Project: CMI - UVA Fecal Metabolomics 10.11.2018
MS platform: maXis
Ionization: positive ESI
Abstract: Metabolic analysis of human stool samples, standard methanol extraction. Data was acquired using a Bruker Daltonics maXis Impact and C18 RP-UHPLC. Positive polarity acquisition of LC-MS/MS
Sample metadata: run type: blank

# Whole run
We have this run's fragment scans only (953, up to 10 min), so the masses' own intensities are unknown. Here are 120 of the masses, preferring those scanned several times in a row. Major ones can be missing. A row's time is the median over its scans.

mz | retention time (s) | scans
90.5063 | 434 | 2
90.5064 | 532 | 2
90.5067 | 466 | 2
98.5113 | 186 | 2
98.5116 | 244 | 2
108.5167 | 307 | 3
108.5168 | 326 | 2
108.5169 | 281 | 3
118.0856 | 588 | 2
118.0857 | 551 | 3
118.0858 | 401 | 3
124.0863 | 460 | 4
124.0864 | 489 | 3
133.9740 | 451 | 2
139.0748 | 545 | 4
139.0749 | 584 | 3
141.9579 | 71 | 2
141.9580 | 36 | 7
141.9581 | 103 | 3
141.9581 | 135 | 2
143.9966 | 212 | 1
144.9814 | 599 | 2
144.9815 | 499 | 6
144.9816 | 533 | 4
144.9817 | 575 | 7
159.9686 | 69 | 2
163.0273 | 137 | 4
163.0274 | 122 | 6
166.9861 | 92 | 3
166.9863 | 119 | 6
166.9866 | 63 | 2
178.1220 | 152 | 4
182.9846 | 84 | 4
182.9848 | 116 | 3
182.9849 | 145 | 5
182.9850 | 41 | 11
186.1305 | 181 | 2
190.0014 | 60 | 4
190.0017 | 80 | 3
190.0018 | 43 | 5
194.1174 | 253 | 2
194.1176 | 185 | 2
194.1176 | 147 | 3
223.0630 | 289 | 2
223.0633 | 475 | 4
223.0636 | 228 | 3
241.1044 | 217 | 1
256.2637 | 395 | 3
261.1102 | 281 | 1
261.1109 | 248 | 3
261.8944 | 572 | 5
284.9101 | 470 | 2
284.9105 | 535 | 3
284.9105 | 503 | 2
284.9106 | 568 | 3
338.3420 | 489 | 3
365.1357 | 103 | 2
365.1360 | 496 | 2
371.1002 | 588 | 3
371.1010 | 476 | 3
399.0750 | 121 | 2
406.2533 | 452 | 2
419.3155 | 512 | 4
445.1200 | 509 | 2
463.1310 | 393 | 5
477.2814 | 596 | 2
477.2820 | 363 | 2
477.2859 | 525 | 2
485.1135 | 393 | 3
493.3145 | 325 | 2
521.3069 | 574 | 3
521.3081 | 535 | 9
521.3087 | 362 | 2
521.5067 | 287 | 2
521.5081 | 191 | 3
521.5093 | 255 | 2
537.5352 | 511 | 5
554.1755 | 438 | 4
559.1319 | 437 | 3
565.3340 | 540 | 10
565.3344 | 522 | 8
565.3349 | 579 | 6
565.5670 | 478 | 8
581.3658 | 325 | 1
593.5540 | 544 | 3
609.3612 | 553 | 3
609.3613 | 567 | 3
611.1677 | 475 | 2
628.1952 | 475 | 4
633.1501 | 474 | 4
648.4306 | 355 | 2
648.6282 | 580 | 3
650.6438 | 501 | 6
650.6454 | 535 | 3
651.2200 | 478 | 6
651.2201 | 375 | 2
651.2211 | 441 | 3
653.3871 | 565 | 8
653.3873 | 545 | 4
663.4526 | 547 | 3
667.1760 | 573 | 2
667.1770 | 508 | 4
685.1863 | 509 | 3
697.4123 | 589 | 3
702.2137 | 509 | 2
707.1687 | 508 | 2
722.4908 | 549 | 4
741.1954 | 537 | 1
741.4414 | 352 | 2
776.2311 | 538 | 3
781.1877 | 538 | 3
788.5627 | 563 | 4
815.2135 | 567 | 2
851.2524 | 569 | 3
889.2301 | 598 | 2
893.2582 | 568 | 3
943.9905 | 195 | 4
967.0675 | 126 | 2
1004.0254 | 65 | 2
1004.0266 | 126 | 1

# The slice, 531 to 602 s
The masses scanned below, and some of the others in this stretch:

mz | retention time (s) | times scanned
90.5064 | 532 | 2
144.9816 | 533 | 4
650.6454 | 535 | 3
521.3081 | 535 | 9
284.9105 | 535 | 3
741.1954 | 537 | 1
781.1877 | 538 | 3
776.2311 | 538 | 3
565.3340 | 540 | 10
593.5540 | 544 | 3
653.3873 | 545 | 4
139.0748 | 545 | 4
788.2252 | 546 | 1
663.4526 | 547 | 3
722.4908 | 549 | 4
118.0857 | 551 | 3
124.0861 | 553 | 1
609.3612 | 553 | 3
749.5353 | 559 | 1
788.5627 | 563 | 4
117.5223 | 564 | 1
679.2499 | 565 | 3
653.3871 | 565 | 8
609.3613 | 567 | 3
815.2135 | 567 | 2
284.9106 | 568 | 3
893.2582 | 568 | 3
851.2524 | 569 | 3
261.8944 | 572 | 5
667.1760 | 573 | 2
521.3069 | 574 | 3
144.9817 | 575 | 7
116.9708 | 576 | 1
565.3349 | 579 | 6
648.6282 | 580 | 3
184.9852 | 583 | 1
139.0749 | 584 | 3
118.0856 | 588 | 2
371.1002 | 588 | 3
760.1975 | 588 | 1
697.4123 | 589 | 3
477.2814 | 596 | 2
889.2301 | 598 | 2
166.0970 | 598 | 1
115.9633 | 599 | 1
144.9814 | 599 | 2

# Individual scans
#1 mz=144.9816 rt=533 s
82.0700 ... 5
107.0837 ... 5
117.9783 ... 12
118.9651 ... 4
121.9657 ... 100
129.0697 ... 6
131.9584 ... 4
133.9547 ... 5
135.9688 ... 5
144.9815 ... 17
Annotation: Likely inorganic or metal-containing ion. (p = 0.80)

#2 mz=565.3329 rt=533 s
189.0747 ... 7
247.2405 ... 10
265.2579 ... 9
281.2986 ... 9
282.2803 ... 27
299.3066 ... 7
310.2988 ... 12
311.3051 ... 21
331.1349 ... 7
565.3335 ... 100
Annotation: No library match. No confident formula.

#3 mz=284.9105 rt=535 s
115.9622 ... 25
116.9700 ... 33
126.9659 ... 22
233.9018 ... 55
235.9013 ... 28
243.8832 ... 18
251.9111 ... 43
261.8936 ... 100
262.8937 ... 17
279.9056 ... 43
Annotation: Likely inorganic or metal-containing ion. This scan alone may not settle the call. (p = 0.77)

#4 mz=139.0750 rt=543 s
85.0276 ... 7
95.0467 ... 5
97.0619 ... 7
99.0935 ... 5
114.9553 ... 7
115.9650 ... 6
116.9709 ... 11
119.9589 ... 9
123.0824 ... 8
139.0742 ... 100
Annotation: Ion formula C8H11O2+; adduct and structure open. This scan alone may not settle the call.

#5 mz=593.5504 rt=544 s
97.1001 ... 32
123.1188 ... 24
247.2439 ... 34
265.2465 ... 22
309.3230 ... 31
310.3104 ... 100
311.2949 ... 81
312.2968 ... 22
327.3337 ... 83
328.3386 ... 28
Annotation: Best ion formula, uncertain: C38H73O4+. Some main peaks are unassigned, so the spectrum may be mixed.

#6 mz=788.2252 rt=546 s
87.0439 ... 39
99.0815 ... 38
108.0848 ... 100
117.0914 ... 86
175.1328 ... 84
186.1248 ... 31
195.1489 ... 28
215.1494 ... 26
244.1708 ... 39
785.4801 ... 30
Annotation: Best ion formula, uncertain: C33H42NO21+. Some main peaks are unassigned, so the spectrum may be mixed.

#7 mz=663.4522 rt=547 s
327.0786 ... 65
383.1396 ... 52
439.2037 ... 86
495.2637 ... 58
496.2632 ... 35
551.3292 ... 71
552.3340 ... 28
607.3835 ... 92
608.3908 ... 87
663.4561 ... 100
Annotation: [M+H]+ of C42H63O4P; best candidate, uncertain: Tris(2,4-di-tert-butylphenyl)phosphate, CC(C)(C)c1ccc(OP(=O)(Oc2ccc(C(C)(C)C)cc2C(C)(C)C)Oc2ccc(C(C)(C)C)cc2C(C)(C)C)c(C(C)(C)C)c1. (p = 0.59). Likely class: Organic phosphoric acids and derivatives.
Candidates for C42H63O4P [M+H]+, with the chance of each:
Tris(2,4-di-tert-butylphenyl)phosphate, CC(C)(C)c1ccc(OP(=O)(Oc2ccc(C(C)(C)C)cc2C(C)(C)C)Oc2ccc(C(C)(C)C)cc2C(C)(C)C)c(C(C)(C)C)c1: 0.59
tris(2,6-ditert-butylphenyl) phosphate, CC(C)(C)c1cccc(C(C)(C)C)c1OP(=O)(Oc1c(C(C)(C)C)cccc1C(C)(C)C)Oc1c(C(C)(C)C)cccc1C(C)(C)C: 0.04
something else: 0.37
Peaks:
m/z 383.1396 C22H24O4P+
m/z 439.2037 C26H32O4P+
m/z 495.2637 C30H40O4P+ (C12H24 lost)
m/z 551.3292 C34H48O4P+ (C8H16 lost)
m/z 663.4561 C42H64O4P+ (precursor)

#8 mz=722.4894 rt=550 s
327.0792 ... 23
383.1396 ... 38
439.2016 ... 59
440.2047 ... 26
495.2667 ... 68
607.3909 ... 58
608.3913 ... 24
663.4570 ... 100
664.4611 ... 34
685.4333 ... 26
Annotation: Best ion formula, uncertain: C44H69NO5P+. (p = 0.58).
Peaks:
m/z 383.1396 C22H24O4P+
m/z 439.2016 C26H32O4P+
m/z 495.2667 C30H40O4P+
m/z 607.3909 C38H56O4P+ (C6H13NO lost)
m/z 663.4570 C42H64O4P+ (C2H5NO lost)

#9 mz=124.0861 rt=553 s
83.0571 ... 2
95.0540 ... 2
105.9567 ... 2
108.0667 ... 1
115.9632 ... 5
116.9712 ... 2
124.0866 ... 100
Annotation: Best ion formula, uncertain: C6H10N3+. This scan alone may not settle the call.

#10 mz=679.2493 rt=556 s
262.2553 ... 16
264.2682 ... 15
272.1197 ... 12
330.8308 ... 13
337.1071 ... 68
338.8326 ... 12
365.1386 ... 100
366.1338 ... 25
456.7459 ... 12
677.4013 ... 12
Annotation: Best ion formula, uncertain: C36H35N6O8+. This scan alone may not settle the call. (p = 0.75)

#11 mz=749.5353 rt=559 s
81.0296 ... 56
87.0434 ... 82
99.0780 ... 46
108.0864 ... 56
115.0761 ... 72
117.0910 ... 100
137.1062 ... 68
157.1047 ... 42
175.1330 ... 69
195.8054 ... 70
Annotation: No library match. No confident formula. Small ions: 115.0761 C6H11O2+, 87.0434 C4H7O2+.

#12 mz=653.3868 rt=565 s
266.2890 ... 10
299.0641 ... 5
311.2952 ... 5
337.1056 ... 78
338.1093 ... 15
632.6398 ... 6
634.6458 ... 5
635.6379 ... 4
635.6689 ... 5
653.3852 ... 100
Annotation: Best ion formula, uncertain: C35H57O11+. This scan alone may not settle the call. (p = 0.64).
Peaks:
m/z 311.2952 C20H39O2+
m/z 337.1056 C20H17O5+
m/z 653.3852 C35H57O11+ (precursor)

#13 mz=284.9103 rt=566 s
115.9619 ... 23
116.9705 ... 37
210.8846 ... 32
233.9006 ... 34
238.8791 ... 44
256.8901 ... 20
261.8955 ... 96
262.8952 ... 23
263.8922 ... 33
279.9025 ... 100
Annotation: Likely inorganic or metal-containing ion. This scan alone may not settle the call. (p = 0.76)

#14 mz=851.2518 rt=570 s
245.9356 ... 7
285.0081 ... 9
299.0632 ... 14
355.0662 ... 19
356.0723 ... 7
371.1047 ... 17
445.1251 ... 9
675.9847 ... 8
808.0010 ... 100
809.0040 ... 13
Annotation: Likely siloxane background ion. This scan alone may not settle the call. (p = 0.93)

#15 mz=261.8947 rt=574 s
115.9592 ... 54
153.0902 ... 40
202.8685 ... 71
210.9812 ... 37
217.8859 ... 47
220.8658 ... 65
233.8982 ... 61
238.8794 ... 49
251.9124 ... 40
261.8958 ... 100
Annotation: Best ion formula, uncertain: C4H2BrNNaO6+. This scan alone may not settle the call. Some main peaks are unassigned, so the spectrum may be mixed.

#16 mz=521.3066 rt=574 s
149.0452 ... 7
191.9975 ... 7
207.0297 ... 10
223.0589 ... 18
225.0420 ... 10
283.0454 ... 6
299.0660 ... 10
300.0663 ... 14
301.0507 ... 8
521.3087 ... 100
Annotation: Likely siloxane background ion. This scan alone may not settle the call. (p = 0.91)

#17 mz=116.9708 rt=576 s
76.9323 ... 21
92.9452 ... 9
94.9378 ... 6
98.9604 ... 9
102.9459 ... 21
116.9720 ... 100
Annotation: Likely inorganic or metal-containing ion. (p = 0.80)

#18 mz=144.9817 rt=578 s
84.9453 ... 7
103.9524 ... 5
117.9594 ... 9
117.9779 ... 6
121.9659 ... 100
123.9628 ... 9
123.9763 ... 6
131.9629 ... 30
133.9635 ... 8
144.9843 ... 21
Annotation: Likely inorganic or metal-containing ion. (p = 0.80)

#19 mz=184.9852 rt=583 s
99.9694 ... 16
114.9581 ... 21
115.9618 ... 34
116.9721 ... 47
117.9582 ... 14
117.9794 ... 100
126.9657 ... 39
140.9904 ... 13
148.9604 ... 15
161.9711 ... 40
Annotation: Likely inorganic or metal-containing ion. This scan alone may not settle the call. (p = 0.74)

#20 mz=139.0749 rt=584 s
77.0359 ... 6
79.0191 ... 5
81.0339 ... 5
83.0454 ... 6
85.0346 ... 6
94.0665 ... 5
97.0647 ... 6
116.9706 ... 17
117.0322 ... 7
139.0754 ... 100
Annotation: Ion formula C8H11O2+; adduct and structure open. This scan alone may not settle the call.

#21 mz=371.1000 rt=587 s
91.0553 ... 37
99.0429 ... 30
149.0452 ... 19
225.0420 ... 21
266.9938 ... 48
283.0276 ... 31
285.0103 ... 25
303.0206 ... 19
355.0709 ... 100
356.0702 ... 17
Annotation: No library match. No confident formula. Losses from the precursor: C6H10O4 to 225.0420. Small ions: 91.0553 C7H7+.

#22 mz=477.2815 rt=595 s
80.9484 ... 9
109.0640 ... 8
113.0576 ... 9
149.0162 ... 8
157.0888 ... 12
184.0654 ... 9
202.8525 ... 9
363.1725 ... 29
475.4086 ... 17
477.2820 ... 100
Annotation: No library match. No confident formula.

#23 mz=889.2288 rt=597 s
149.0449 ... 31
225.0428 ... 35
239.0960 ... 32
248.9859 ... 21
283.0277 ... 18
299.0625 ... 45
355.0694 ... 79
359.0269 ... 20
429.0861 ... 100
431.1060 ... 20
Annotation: Likely siloxane background ion. This scan alone may not settle the call. (p = 0.93)

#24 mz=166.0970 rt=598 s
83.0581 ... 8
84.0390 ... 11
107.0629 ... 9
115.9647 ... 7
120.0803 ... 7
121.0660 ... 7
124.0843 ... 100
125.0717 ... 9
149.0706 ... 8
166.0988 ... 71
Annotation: Ion formula C8H12N3O+; adduct and structure open. This scan alone may not settle the call. Some main peaks are unassigned, so the spectrum may be mixed.

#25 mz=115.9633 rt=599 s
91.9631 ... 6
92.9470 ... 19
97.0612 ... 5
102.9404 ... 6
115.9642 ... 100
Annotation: Likely inorganic or metal-containing ion. This scan alone may not settle the call. (p = 0.72)

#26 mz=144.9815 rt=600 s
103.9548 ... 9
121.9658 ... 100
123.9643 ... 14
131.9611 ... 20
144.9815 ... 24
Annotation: Likely inorganic or metal-containing ion. (p = 0.80)

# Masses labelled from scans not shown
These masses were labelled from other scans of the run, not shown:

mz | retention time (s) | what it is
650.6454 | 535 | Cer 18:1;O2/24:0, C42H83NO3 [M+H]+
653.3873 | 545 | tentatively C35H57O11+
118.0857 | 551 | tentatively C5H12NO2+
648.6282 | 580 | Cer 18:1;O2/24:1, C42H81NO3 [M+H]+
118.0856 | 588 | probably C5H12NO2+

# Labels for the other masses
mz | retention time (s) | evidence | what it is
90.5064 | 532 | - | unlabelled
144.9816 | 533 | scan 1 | probably an inorganic or metal-containing ion
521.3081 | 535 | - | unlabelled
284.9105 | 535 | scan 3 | probably an inorganic or metal-containing ion
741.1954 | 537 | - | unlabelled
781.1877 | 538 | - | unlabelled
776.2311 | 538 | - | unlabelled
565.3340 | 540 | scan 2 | unlabelled
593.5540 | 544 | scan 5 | tentatively C38H73O4+ (the spectrum may be mixed)
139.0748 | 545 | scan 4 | probably C8H11O2+
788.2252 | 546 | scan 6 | tentatively C33H42NO21+ (the spectrum may be mixed)
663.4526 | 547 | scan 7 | tentatively Tris(2,4-di-tert-butylphenyl)phosphate, C42H63O4P [M+H]+, usually a lab contaminant
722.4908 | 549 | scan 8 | tentatively C44H69NO5P+
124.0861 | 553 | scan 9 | tentatively C6H10N3+
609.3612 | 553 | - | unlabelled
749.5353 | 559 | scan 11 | unlabelled
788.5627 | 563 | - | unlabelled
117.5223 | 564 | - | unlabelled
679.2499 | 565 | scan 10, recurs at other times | tentatively C36H35N6O8+ (perhaps background, or a peak's tail)
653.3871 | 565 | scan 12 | tentatively C35H57O11+
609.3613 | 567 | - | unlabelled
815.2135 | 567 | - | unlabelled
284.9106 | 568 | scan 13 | probably an inorganic or metal-containing ion
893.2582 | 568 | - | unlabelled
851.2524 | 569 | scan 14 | probably a siloxane background ion
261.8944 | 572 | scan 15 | tentatively C4H2BrNNaO6+ (the spectrum may be mixed)
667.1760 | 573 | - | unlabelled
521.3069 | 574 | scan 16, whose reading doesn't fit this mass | unlabelled
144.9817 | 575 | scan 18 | probably an inorganic or metal-containing ion
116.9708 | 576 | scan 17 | probably an inorganic or metal-containing ion
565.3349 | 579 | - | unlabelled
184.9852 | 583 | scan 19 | probably an inorganic or metal-containing ion
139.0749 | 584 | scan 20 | probably C8H11O2+
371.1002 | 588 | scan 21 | unlabelled
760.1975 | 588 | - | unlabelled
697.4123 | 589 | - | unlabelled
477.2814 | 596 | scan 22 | unlabelled
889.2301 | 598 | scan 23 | probably a siloxane background ion
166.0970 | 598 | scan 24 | probably C8H12N3O+ (the spectrum may be mixed)
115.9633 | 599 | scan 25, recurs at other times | probably an inorganic or metal-containing ion (perhaps background, or a peak's tail)
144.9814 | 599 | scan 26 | probably an inorganic or metal-containing ion